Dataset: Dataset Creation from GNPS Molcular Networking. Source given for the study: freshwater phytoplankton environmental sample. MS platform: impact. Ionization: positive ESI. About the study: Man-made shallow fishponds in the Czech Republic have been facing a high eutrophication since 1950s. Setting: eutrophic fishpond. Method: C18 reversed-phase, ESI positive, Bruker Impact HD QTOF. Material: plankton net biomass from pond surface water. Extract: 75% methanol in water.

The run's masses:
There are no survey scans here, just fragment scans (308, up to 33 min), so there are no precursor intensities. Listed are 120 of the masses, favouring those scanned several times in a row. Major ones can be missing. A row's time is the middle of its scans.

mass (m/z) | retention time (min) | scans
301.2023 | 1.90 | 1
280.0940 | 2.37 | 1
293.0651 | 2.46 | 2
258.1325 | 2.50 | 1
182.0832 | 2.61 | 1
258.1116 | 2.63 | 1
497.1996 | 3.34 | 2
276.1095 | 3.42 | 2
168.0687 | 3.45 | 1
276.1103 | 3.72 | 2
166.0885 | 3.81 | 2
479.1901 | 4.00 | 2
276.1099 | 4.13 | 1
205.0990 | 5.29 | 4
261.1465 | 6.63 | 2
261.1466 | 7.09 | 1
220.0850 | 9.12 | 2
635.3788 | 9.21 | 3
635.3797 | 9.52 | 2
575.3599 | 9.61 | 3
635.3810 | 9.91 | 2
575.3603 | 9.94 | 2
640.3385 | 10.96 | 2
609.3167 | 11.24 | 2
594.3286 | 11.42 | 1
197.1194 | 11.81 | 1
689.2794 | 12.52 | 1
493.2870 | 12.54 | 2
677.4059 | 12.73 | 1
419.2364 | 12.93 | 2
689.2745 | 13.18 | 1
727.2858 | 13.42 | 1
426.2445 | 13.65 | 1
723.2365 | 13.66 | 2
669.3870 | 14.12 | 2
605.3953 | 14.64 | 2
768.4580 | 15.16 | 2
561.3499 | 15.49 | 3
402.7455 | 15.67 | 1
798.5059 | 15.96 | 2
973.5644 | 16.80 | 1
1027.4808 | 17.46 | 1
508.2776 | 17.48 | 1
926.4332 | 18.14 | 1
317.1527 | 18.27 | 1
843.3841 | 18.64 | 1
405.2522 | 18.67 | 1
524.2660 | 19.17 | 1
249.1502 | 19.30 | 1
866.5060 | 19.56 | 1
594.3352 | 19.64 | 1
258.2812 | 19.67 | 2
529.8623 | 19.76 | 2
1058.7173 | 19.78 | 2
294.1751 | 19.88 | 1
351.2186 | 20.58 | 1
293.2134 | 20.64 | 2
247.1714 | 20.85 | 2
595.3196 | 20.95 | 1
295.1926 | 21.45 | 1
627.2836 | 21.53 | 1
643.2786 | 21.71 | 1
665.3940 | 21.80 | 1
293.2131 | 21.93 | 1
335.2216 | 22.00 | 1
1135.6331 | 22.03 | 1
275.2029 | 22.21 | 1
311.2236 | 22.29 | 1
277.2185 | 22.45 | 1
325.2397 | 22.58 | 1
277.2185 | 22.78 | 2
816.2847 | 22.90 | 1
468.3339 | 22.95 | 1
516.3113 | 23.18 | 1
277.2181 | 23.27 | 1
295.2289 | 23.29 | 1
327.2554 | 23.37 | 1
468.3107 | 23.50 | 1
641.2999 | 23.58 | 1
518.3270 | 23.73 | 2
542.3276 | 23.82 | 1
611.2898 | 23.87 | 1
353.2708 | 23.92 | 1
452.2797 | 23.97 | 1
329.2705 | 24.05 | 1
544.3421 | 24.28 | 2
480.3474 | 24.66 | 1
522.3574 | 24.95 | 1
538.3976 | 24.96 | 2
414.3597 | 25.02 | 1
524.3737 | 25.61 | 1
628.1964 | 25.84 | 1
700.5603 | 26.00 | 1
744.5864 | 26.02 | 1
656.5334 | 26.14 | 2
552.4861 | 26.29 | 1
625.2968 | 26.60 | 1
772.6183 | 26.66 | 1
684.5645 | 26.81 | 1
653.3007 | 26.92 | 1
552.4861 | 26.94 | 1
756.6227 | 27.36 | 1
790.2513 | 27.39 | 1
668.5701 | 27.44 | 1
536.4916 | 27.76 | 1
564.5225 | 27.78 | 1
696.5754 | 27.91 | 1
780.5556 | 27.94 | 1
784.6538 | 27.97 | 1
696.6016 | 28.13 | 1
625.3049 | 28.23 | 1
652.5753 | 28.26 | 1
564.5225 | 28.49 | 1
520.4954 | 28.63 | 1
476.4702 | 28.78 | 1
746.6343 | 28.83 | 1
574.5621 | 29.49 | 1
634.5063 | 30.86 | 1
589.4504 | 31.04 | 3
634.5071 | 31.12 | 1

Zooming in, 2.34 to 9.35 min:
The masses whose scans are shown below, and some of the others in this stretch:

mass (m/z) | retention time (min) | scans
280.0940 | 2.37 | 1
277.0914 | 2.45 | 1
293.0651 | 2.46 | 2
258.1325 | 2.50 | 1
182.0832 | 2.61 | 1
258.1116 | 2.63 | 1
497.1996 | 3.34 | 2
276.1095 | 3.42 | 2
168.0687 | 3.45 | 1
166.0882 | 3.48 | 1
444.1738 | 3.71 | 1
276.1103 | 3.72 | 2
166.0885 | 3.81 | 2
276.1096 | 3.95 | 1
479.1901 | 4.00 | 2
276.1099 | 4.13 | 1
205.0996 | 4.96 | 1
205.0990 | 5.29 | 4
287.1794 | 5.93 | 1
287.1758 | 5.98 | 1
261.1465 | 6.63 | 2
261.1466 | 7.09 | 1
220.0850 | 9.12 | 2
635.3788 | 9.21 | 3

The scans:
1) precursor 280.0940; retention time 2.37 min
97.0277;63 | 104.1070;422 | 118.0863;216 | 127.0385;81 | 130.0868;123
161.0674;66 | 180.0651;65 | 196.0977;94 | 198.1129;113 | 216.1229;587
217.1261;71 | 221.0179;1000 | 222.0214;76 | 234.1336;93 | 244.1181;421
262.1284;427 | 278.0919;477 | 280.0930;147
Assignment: Tentatively Glycero-3-phosphocholine, C[N+](C)(C)CCOP(=O)([O-])OCC(O)CO (C8H20NO6P, [M+Na]+).

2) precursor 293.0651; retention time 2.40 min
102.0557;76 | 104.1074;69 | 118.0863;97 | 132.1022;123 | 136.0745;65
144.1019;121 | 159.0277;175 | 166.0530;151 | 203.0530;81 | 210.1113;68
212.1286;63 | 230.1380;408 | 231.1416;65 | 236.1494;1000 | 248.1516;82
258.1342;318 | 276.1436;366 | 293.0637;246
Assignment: Fragments with one fitting formula: 144.1019 C7H14NO2+, 132.1022 C6H14NO2+, 118.0863 C5H12NO2+, 102.0557 C4H8NO2+. No formula scored well. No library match.

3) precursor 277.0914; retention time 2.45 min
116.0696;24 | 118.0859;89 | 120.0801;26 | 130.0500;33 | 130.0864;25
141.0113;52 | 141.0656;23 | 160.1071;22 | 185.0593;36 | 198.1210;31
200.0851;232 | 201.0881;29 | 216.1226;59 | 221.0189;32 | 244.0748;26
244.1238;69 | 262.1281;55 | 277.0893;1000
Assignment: Fragments with one fitting formula: 141.0656 C6H9N2O2+, 130.0864 C6H12NO2+, 130.0500 C5H8NO3+, 120.0801 C8H10N+, 118.0859 C5H12NO2+, 116.0696 C5H10NO2+. No formula scored well. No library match.

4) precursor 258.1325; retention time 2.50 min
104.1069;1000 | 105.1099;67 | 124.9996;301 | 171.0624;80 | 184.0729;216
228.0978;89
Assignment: Fragments with one fitting formula: 104.1069 C5H14NO+. Possible markers: 104.1069 (choline). Candidate ion formulas, none certain: C10H21NNaO5+ 0.11. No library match.

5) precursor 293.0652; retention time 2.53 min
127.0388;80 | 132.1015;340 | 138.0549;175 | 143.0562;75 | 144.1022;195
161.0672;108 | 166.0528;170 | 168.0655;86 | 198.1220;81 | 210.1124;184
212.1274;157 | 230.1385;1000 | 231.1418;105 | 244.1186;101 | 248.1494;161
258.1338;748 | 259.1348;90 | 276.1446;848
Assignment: Fragments with one fitting formula: 144.1022 C7H14NO2+, 138.0549 C7H8NO2+. No formula scored well. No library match.

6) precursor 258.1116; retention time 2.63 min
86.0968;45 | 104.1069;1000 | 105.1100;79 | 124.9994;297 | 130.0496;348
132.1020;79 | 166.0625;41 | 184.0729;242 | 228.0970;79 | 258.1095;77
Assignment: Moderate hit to Glycero-3-phosphocholine, C(O)C(O)COP(=O)([O-])OCC[N+](C)(C)C; C8H20NO6P as [M+H]+. The formula is firmer than the structure. Belongs to Lipids and lipid-like molecules / Glycerophospholipids.
Assigned peaks:
  86.0968 C5H12N+ (C3H9O6P lost)
  104.1069 C5H14NO+ (C3H7O5P lost)
  124.9994 C2H6O4P+ (C6H15NO2 lost)
  166.0625 C5H13NO3P+ (C3H8O3 lost)
  184.0729 C5H15NO4P+ (C3H6O2 lost)
  258.1095 C8H21NO6P+ precursor

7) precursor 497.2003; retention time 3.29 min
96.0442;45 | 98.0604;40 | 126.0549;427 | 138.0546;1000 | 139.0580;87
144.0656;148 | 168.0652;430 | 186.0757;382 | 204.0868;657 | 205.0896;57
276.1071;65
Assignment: (NAG)(NAM)-None, C19H32N2O13, [M+H]+, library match (level 2). SMILES CC(=O)NC1C(OC2C(CO)OC(O)C(NC(C)=O)C2OC(C)C(=O)O)OC(CO)C(O)C1O.
Assigned peaks:
  126.0549 C6H8NO2+
  138.0546 C7H8NO2+
  144.0656 C6H10NO3+
  168.0652 C8H10NO3+
  186.0757 C8H12NO4+
  204.0868 C8H14NO5+ HexNAc oxonium

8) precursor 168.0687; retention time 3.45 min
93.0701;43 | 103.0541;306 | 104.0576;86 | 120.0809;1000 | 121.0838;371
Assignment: No formula scored well. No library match.

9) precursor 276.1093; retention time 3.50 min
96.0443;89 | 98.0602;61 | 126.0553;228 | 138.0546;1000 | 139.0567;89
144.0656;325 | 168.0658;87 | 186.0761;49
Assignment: [M+H-H2O]+ of C11H19NO8, probably N-Acetylmuramic Acid, CC(=O)NC1C(O)OC(CO)C(O)C1OC(C)C(=O)O. (p = 0.77). Likely class: Organooxygen compounds.
Possible structures (probability):
  N-Acetylmuramic Acid, CC(=O)NC1C(O)OC(CO)C(O)C1OC(C)C(=O)O as [M+H-H2O]+, p=0.77
  CC(O)=NC1C2OCC(O2)C(O)C1OC(C)C(=O)O as [M+H]+, p=0.13
  something else, p=0.10
Assigned peaks:
  96.0443 C5H6NO+ (C6H12O6 lost)
  98.0602 C5H8NO+ (C6H10O6 lost)
  126.0553 C6H8NO2+ (C5H10O5 lost)
  138.0546 C7H8NO2+ (C4H10O5 lost)
  144.0656 C6H10NO3+ (C5H8O4 lost)
  168.0658 C8H10NO3+ (C3H8O4 lost)
  186.0761 C8H12NO4+ (C3H6O3 lost)

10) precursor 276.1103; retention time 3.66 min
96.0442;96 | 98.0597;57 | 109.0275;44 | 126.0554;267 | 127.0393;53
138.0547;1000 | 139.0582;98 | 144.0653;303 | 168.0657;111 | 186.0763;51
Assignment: [M+H-H2O]+ of C11H19NO8, probably N-Acetylmuramic Acid, CC(=O)NC1C(O)OC(CO)C(O)C1OC(C)C(=O)O. (p = 0.77). Likely class: Organooxygen compounds.
Possible structures (probability):
  N-Acetylmuramic Acid, CC(=O)NC1C(O)OC(CO)C(O)C1OC(C)C(=O)O as [M+H-H2O]+, p=0.77
  CC(O)=NC1C2OCC(O2)C(O)C1OC(C)C(=O)O as [M+H]+, p=0.13
  something else, p=0.10
Assigned peaks:
  96.0442 C5H6NO+ (C6H12O6 lost)
  98.0597 C5H8NO+ (C6H10O6 lost)
  109.0275 C6H5O2+ (C5H13NO5 lost)
  126.0554 C6H8NO2+ (C5H10O5 lost)
  127.0393 C6H7O3+ (C5H11NO4 lost)
  138.0547 C7H8NO2+ (C4H10O5 lost)
  144.0653 C6H10NO3+ (C5H8O4 lost)
  168.0657 C8H10NO3+ (C3H8O4 lost)
  186.0763 C8H12NO4+ (C3H6O3 lost)

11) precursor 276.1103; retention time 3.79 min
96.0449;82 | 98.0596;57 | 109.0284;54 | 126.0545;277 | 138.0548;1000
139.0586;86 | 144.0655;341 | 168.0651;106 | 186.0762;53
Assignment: [M+H-H2O]+ of C11H19NO8, probably N-Acetylmuramic Acid, CC(=O)NC1C(O)OC(CO)C(O)C1OC(C)C(=O)O. (p = 0.77). Likely class: Organooxygen compounds.
Possible structures (probability):
  N-Acetylmuramic Acid, CC(=O)NC1C(O)OC(CO)C(O)C1OC(C)C(=O)O as [M+H-H2O]+, p=0.77
  CC(O)=NC1C2OCC(O2)C(O)C1OC(C)C(=O)O as [M+H]+, p=0.13
  something else, p=0.10
Assigned peaks:
  96.0449 C5H6NO+ (C6H12O6 lost)
  98.0596 C5H8NO+ (C6H10O6 lost)
  109.0284 C6H5O2+ (C5H13NO5 lost)
  126.0545 C6H8NO2+ (C5H10O5 lost)
  138.0548 C7H8NO2+ (C4H10O5 lost)
  144.0655 C6H10NO3+ (C5H8O4 lost)
  168.0651 C8H10NO3+ (C3H8O4 lost)
  186.0762 C8H12NO4+ (C3H6O3 lost)

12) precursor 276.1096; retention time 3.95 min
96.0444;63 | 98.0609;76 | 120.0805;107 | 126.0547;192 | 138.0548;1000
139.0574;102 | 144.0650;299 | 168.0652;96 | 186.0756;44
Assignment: [M+H-H2O]+ of C11H19NO8, probably N-Acetylmuramic Acid, CC(=O)NC1C(O)OC(CO)C(O)C1OC(C)C(=O)O. (p = 0.76).
Possible structures (probability):
  N-Acetylmuramic Acid, CC(=O)NC1C(O)OC(CO)C(O)C1OC(C)C(=O)O as [M+H-H2O]+, p=0.76
  CC(O)=NC1C2OCC(O2)C(O)C1OC(C)C(=O)O as [M+H]+, p=0.13
  something else, p=0.11
Assigned peaks:
  96.0444 C5H6NO+ (C6H12O6 lost)
  98.0609 C5H8NO+ (C6H10O6 lost)
  120.0805 C8H10N+ (C3H8O7 lost)
  126.0547 C6H8NO2+ (C5H10O5 lost)
  138.0548 C7H8NO2+ (C4H10O5 lost)
  144.0650 C6H10NO3+ (C5H8O4 lost)
  168.0652 C8H10NO3+ (C3H8O4 lost)
  186.0756 C8H12NO4+ (C3H6O3 lost)

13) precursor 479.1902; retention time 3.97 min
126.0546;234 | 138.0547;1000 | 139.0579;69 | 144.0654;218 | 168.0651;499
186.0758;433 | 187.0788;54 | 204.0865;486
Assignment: [M+H-H2O]+ of C19H32N2O13; probably (NAG)(NAM)-None, CC(=O)NC1C(OC2C(CO)OC(O)C(NC(C)=O)C2OC(C)C(=O)O)OC(CO)C(O)C1O or a near isomer. (p = 0.82). Likely class: Organooxygen compounds.
Possible structures (probability):
  (NAG)(NAM)-None, CC(=O)NC1C(OC2C(CO)OC(O)C(NC(C)=O)C2OC(C)C(=O)O)OC(CO)C(O)C1O as [M+H-H2O]+, p=0.48
  (NAG)(anNAM)-None, CC(=O)NC1C(OC2C3COC(O3)C(NC(C)=O)C2OC(C)C(=O)O)OC(CO)C(O)C1O as [M+H]+, p=0.07
  beta-MurNAc-(1->4)-GlcpNAc, CC(=O)NC1C(O)OC(CO)C(OC2OC(CO)C(O)C(OC(C)C(=O)O)C2NC(C)=O)C1O as [M+H-H2O]+, p=0.07
  CC(=O)NC1C(OC(=O)C(C)OC2C(O)C(CO)OC(O)C2NC(C)=O)OC(CO)C(O)C1O as [M+H-H2O]+, p=0.03
  something else, p=0.35
Assigned peaks:
  126.0546 C6H8NO2+
  138.0547 C7H8NO2+
  144.0654 C6H10NO3+
  168.0651 C8H10NO3+
  186.0758 C8H12NO4+
  204.0865 C8H14NO5+

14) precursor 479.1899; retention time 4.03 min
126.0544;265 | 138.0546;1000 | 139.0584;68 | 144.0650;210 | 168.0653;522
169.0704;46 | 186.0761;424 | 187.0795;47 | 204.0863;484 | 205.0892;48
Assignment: [M+H-H2O]+ of C19H32N2O13; probably (NAG)(NAM)-None, CC(=O)NC1C(OC2C(CO)OC(O)C(NC(C)=O)C2OC(C)C(=O)O)OC(CO)C(O)C1O or a near isomer. (p = 0.82). Likely class: Organooxygen compounds.
Possible structures (probability):
  (NAG)(NAM)-None, CC(=O)NC1C(OC2C(CO)OC(O)C(NC(C)=O)C2OC(C)C(=O)O)OC(CO)C(O)C1O as [M+H-H2O]+, p=0.48
  (NAG)(anNAM)-None, CC(=O)NC1C(OC2C3COC(O3)C(NC(C)=O)C2OC(C)C(=O)O)OC(CO)C(O)C1O as [M+H]+, p=0.07
  beta-MurNAc-(1->4)-GlcpNAc, CC(=O)NC1C(O)OC(CO)C(OC2OC(CO)C(O)C(OC(C)C(=O)O)C2NC(C)=O)C1O as [M+H-H2O]+, p=0.07
  CC(=O)NC1C(OC(=O)C(C)OC2C(O)C(CO)OC(O)C2NC(C)=O)OC(CO)C(O)C1O as [M+H-H2O]+, p=0.03
  something else, p=0.35
Assigned peaks:
  126.0544 C6H8NO2+
  138.0546 C7H8NO2+
  144.0650 C6H10NO3+
  168.0653 C8H10NO3+
  186.0761 C8H12NO4+
  204.0863 C8H14NO5+

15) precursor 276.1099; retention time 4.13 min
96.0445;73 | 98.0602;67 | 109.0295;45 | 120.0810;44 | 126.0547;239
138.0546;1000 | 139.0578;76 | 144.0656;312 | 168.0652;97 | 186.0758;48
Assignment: [M+H-H2O]+ of C11H19NO8, probably N-Acetylmuramic Acid, CC(=O)NC1C(O)OC(CO)C(O)C1OC(C)C(=O)O. (p = 0.77). Likely class: Organooxygen compounds.
Possible structures (probability):
  N-Acetylmuramic Acid, CC(=O)NC1C(O)OC(CO)C(O)C1OC(C)C(=O)O as [M+H-H2O]+, p=0.77
  CC(O)=NC1C2OCC(O2)C(O)C1OC(C)C(=O)O as [M+H]+, p=0.13
  something else, p=0.10
Assigned peaks:
  96.0445 C5H6NO+ (C6H12O6 lost)
  98.0602 C5H8NO+ (C6H10O6 lost)
  120.0810 C8H10N+ (C3H8O7 lost)
  126.0547 C6H8NO2+ (C5H10O5 lost)
  138.0546 C7H8NO2+ (C4H10O5 lost)
  144.0656 C6H10NO3+ (C5H8O4 lost)
  168.0652 C8H10NO3+ (C3H8O4 lost)
  186.0758 C8H12NO4+ (C3H6O3 lost)

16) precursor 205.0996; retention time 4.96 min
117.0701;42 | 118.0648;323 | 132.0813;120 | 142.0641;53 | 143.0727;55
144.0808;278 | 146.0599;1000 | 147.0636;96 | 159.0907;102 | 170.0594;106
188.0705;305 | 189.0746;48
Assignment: [M+H]+ of C11H12N2O2, probably Tryptophan, NC(Cc1c[nH]c2ccccc12)C(=O)O. (p = 0.83). Likely class: Indoles and derivatives.
Possible structures for C11H12N2O2 [M+H]+ (probability):
  Tryptophan, NC(Cc1c[nH]c2ccccc12)C(=O)O, p=0.83
  something else, p=0.17
Assigned peaks:
  117.0701 C9H9+ (C2H4N2O2 lost)
  118.0648 C8H8N+ from *c1c[nH]c2ccccc12
  132.0813 C9H10N+ from *Cc1c[nH]c2ccccc12
  142.0641 C10H8N+ (CH5NO2 lost)
  144.0808 C10H10N+ (CH3NO2 lost)
  146.0599 C9H8NO+ (C2H5NO lost)
  159.0907 C10H11N2+ tryptophan immonium
  170.0594 C11H8NO+ (H2O + NH3 lost)
  188.0705 C11H10NO2+ (NH3 lost)

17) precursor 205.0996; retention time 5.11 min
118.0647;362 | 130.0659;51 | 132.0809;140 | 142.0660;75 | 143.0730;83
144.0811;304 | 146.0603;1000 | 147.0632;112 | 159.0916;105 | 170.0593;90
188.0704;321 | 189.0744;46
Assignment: [M+H]+ of C11H12N2O2, probably Tryptophan, NC(Cc1c[nH]c2ccccc12)C(=O)O. (p = 0.83).
Possible structures for C11H12N2O2 [M+H]+ (probability):
  Tryptophan, NC(Cc1c[nH]c2ccccc12)C(=O)O, p=0.83
  something else, p=0.17
Assigned peaks:
  118.0647 C8H8N+ from *c1c[nH]c2ccccc12
  130.0659 C9H8N+ indolylmethyl (quinolinium)
  132.0809 C9H10N+ from *Cc1c[nH]c2ccccc12
  144.0811 C10H10N+ (CH3NO2 lost)
  146.0603 C9H8NO+ (C2H5NO lost)
  159.0916 C10H11N2+ tryptophan immonium
  170.0593 C11H8NO+ (H2O + NH3 lost)
  188.0704 C11H10NO2+ (NH3 lost)

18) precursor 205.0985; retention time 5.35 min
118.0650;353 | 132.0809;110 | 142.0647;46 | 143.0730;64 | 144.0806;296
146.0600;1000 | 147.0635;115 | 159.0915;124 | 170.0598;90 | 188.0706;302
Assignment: Putatively Tryptophan (C11H12N2O2, [M+H]+): NC(Cc1c[nH]c2ccccc12)C(=O)O.
Assigned peaks:
  118.0650 C8H8N+ from *c1c[nH]c2ccccc12
  132.0809 C9H10N+ from *Cc1c[nH]c2ccccc12
  142.0647 C10H8N+ (CH5NO2 lost)
  144.0806 C10H10N+ (CH3NO2 lost)
  146.0600 C9H8NO+ (C2H5NO lost)
  159.0915 C10H11N2+ tryptophan immonium
  170.0598 C11H8NO+ (H2O + NH3 lost)
  188.0706 C11H10NO2+ (NH3 lost)

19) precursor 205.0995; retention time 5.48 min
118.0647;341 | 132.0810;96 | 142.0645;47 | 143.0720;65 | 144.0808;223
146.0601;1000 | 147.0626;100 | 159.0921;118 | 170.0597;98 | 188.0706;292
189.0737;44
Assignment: [M+H]+ of C11H12N2O2, probably Tryptophan, NC(Cc1c[nH]c2ccccc12)C(=O)O. (p = 0.83). Likely class: Indoles and derivatives.
Possible structures for C11H12N2O2 [M+H]+ (probability):
  Tryptophan, NC(Cc1c[nH]c2ccccc12)C(=O)O, p=0.83
  something else, p=0.17
Assigned peaks:
  118.0647 C8H8N+ from *c1c[nH]c2ccccc12
  132.0810 C9H10N+ from *Cc1c[nH]c2ccccc12
  142.0645 C10H8N+ (CH5NO2 lost)
  144.0808 C10H10N+ (CH3NO2 lost)
  146.0601 C9H8NO+ (C2H5NO lost)
  159.0921 C10H11N2+ tryptophan immonium
  170.0597 C11H8NO+ (H2O + NH3 lost)
  188.0706 C11H10NO2+ (NH3 lost)

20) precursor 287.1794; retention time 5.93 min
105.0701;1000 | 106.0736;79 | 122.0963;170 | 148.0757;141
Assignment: Fragments with one fitting formula: 122.0963 C8H12N+, 105.0701 C8H9+. Candidate ion formulas, none certain: C14H27N2O2S+ 0.27. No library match.

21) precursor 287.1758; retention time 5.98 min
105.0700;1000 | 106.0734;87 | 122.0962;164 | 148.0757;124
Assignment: Composition C17H23N2O2+; not identified further. (p = 0.99).
Assigned peaks:
  105.0700 C8H9+ (C9H14N2O2 lost)
  122.0962 C8H12N+ (C9H11NO2 lost)
  148.0757 C9H10NO+ (C8H13NO lost)

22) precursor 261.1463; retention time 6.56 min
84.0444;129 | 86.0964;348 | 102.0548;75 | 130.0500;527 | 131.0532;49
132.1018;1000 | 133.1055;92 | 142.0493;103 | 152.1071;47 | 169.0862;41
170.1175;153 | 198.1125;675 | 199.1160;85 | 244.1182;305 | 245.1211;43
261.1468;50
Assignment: [M+H]+, C11H20N2O5, CC(C)CC(N=C(O)CCC(N)C(=O)O)C(=O)O, gamma-Glutamylleucine [level 2] No standard was run, so an isomer is possible.
Assigned peaks:
  84.0444 C4H6NO+ (C7H15NO4 lost)
  86.0964 C5H12N+ (C6H9NO5 lost)
  102.0548 C4H8NO2+ (C7H13NO3 lost)
  130.0500 C5H8NO3+ (C6H13NO2 lost)
  132.1018 C6H14NO2+ (C5H7NO3 lost)
  142.0493 C6H8NO3+ (C5H13NO2 lost)
  152.1071 C9H14NO+ (C2H7NO4 lost)
  169.0862 C9H13O3+ (C2H8N2O2 lost)
  170.1175 C9H16NO2+ (C2H5NO3 lost)
  198.1125 C10H16NO3+ (CH5NO2 lost)
  244.1182 C11H18NO5+ (NH3 lost)
  261.1468 C11H21N2O5+ precursor

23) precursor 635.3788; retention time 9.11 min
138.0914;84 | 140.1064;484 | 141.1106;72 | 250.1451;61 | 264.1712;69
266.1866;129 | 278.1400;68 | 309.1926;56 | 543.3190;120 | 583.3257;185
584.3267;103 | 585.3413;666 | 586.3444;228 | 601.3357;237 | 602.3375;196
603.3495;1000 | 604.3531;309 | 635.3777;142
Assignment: Tentative composition C31H51N6O8+. (p = 0.65).
Assigned peaks:
  138.0914 C8H12NO+
  140.1064 C8H14NO+
  264.1712 C14H22N3O2+
  266.1866 C14H24N3O2+
  309.1926 C15H25N4O3+
  543.3190 C29H43N4O6+ (C2H8N2O2 lost)
  583.3257 C30H43N6O6+
  585.3413 C30H45N6O6+
  601.3357 C30H45N6O7+
  603.3495 C30H47N6O7+ (CH4O lost)
  635.3777 C31H51N6O8+ precursor

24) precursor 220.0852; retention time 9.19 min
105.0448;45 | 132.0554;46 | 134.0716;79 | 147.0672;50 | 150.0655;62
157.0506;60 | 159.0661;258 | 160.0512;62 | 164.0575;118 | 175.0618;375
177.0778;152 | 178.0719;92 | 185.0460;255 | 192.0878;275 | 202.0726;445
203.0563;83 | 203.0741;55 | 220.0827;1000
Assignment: [M+H]+ of C9H9N5O2; probably 2-amino-6-propanoyl-3H-pteridin-4-one, CCC(=O)c1cnc2nc(N)[nH]c(=O)c2n1 or a near isomer. (p = 0.71). Likely class: Pteridines and derivatives.
Possible structures for C9H9N5O2 [M+H]+ (probability):
  2-amino-6-propanoyl-3H-pteridin-4-one, CCC(=O)c1cnc2nc(N)[nH]c(=O)c2n1, p=0.47
  Nc1nc2n[nH]c(CC#CCO)c2c(=O)[nH]1, p=0.07
  something else, p=0.46
Assigned peaks:
  105.0448 C6H5N2+ (C3H5N3O2 lost)
  132.0554 C7H6N3+ (C2H4N2O2 lost)
  134.0716 C7H8N3+ (C2H2N2O2 lost)
  147.0672 C7H7N4+ (C2H3NO2 lost)
  150.0655 C7H8N3O+ (C2H2N2O lost)
  157.0506 C8H5N4+ (CH5NO2 lost)
  159.0661 C8H7N4+ (CH3NO2 lost)
  160.0512 C8H6N3O+ (CH4N2O lost)
  175.0618 C8H7N4O+ (CH3NO lost)
  177.0778 C8H9N4O+ (HNCO lost)
  178.0719 C7H8N5O+ (C2H2O lost)
  185.0460 C9H5N4O+ (H2O + NH3 lost)
  192.0878 C8H10N5O+ (CO lost)
  202.0726 C9H8N5O+ (H2O lost)
  203.0563 C9H7N4O2+ (NH3 lost)
  220.0827 C9H10N5O2+ precursor

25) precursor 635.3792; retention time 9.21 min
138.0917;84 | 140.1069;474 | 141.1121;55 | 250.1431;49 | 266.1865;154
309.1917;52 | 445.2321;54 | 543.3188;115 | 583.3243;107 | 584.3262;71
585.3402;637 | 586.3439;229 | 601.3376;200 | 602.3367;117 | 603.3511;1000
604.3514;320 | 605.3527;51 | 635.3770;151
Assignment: Tentative composition C31H51N6O8+. (p = 0.65).
Assigned peaks:
  138.0917 C8H12NO+
  140.1069 C8H14NO+
  250.1431 C14H20NO3+
  266.1865 C14H24N3O2+
  445.2321 C24H33N2O6+ (C7H18N4O2 lost)
  543.3188 C29H43N4O6+ (C2H8N2O2 lost)
  583.3243 C30H43N6O6+
  585.3402 C30H45N6O6+
  603.3511 C30H47N6O7+ (CH4O lost)
  635.3770 C31H51N6O8+ precursor

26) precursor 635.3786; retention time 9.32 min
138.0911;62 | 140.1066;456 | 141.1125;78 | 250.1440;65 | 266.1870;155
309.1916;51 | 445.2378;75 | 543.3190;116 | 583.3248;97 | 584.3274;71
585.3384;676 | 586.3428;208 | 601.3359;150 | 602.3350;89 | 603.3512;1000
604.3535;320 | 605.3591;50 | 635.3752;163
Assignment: Tentative composition C31H51N6O8+. (p = 0.65).
Assigned peaks:
  138.0911 C8H12NO+
  140.1066 C8H14NO+
  250.1440 C14H20NO3+
  266.1870 C14H24N3O2+
  543.3190 C29H43N4O6+ (C2H8N2O2 lost)
  583.3248 C30H43N6O6+
  585.3384 C30H45N6O6+
  601.3359 C30H45N6O7+
  603.3512 C30H47N6O7+ (CH4O lost)
  635.3752 C31H51N6O8+ precursor

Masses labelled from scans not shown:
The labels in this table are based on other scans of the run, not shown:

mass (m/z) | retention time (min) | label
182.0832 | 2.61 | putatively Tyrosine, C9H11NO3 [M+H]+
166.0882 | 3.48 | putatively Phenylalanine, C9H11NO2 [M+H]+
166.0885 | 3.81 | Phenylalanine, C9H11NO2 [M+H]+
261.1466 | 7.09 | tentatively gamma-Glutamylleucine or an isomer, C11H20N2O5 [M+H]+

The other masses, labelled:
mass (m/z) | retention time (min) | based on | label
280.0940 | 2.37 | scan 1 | tentatively Glycero-3-phosphocholine, C8H20NO6P [M+Na]+
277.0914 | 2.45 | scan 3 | unlabelled
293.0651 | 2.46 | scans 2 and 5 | unlabelled
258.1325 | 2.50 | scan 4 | unlabelled
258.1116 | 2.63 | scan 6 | tentatively Glycero-3-phosphocholine or an isomer, C8H20NO6P [M+H]+
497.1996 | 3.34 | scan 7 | putatively (NAG)(NAM)-None, C19H32N2O13 [M+H]+
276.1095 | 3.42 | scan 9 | likely N-Acetylmuramic Acid, C11H19NO8 [M+H-H2O]+
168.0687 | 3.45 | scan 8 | unlabelled
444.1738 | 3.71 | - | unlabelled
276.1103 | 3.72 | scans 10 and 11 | likely N-Acetylmuramic Acid, C11H19NO8 [M+H-H2O]+
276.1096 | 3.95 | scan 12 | likely N-Acetylmuramic Acid, C11H19NO8 [M+H-H2O]+
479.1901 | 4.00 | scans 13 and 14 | likely (NAG)(NAM)-None or an isomer, C19H32N2O13 [M+H-H2O]+
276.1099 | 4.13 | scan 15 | likely N-Acetylmuramic Acid, C11H19NO8 [M+H-H2O]+
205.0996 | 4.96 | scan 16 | likely Tryptophan, C11H12N2O2 [M+H]+
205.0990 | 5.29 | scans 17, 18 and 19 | likely Tryptophan, C11H12N2O2 [M+H]+
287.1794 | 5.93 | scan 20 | unlabelled
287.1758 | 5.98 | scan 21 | C17H23N2O2+
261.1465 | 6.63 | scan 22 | putatively gamma-Glutamylleucine or an isomer, C11H20N2O5 [M+H]+
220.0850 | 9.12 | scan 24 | likely 2-amino-6-propanoyl-3H-pteridin-4-one or an isomer, C9H9N5O2 [M+H]+
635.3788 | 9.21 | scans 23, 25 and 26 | tentatively C31H51N6O8+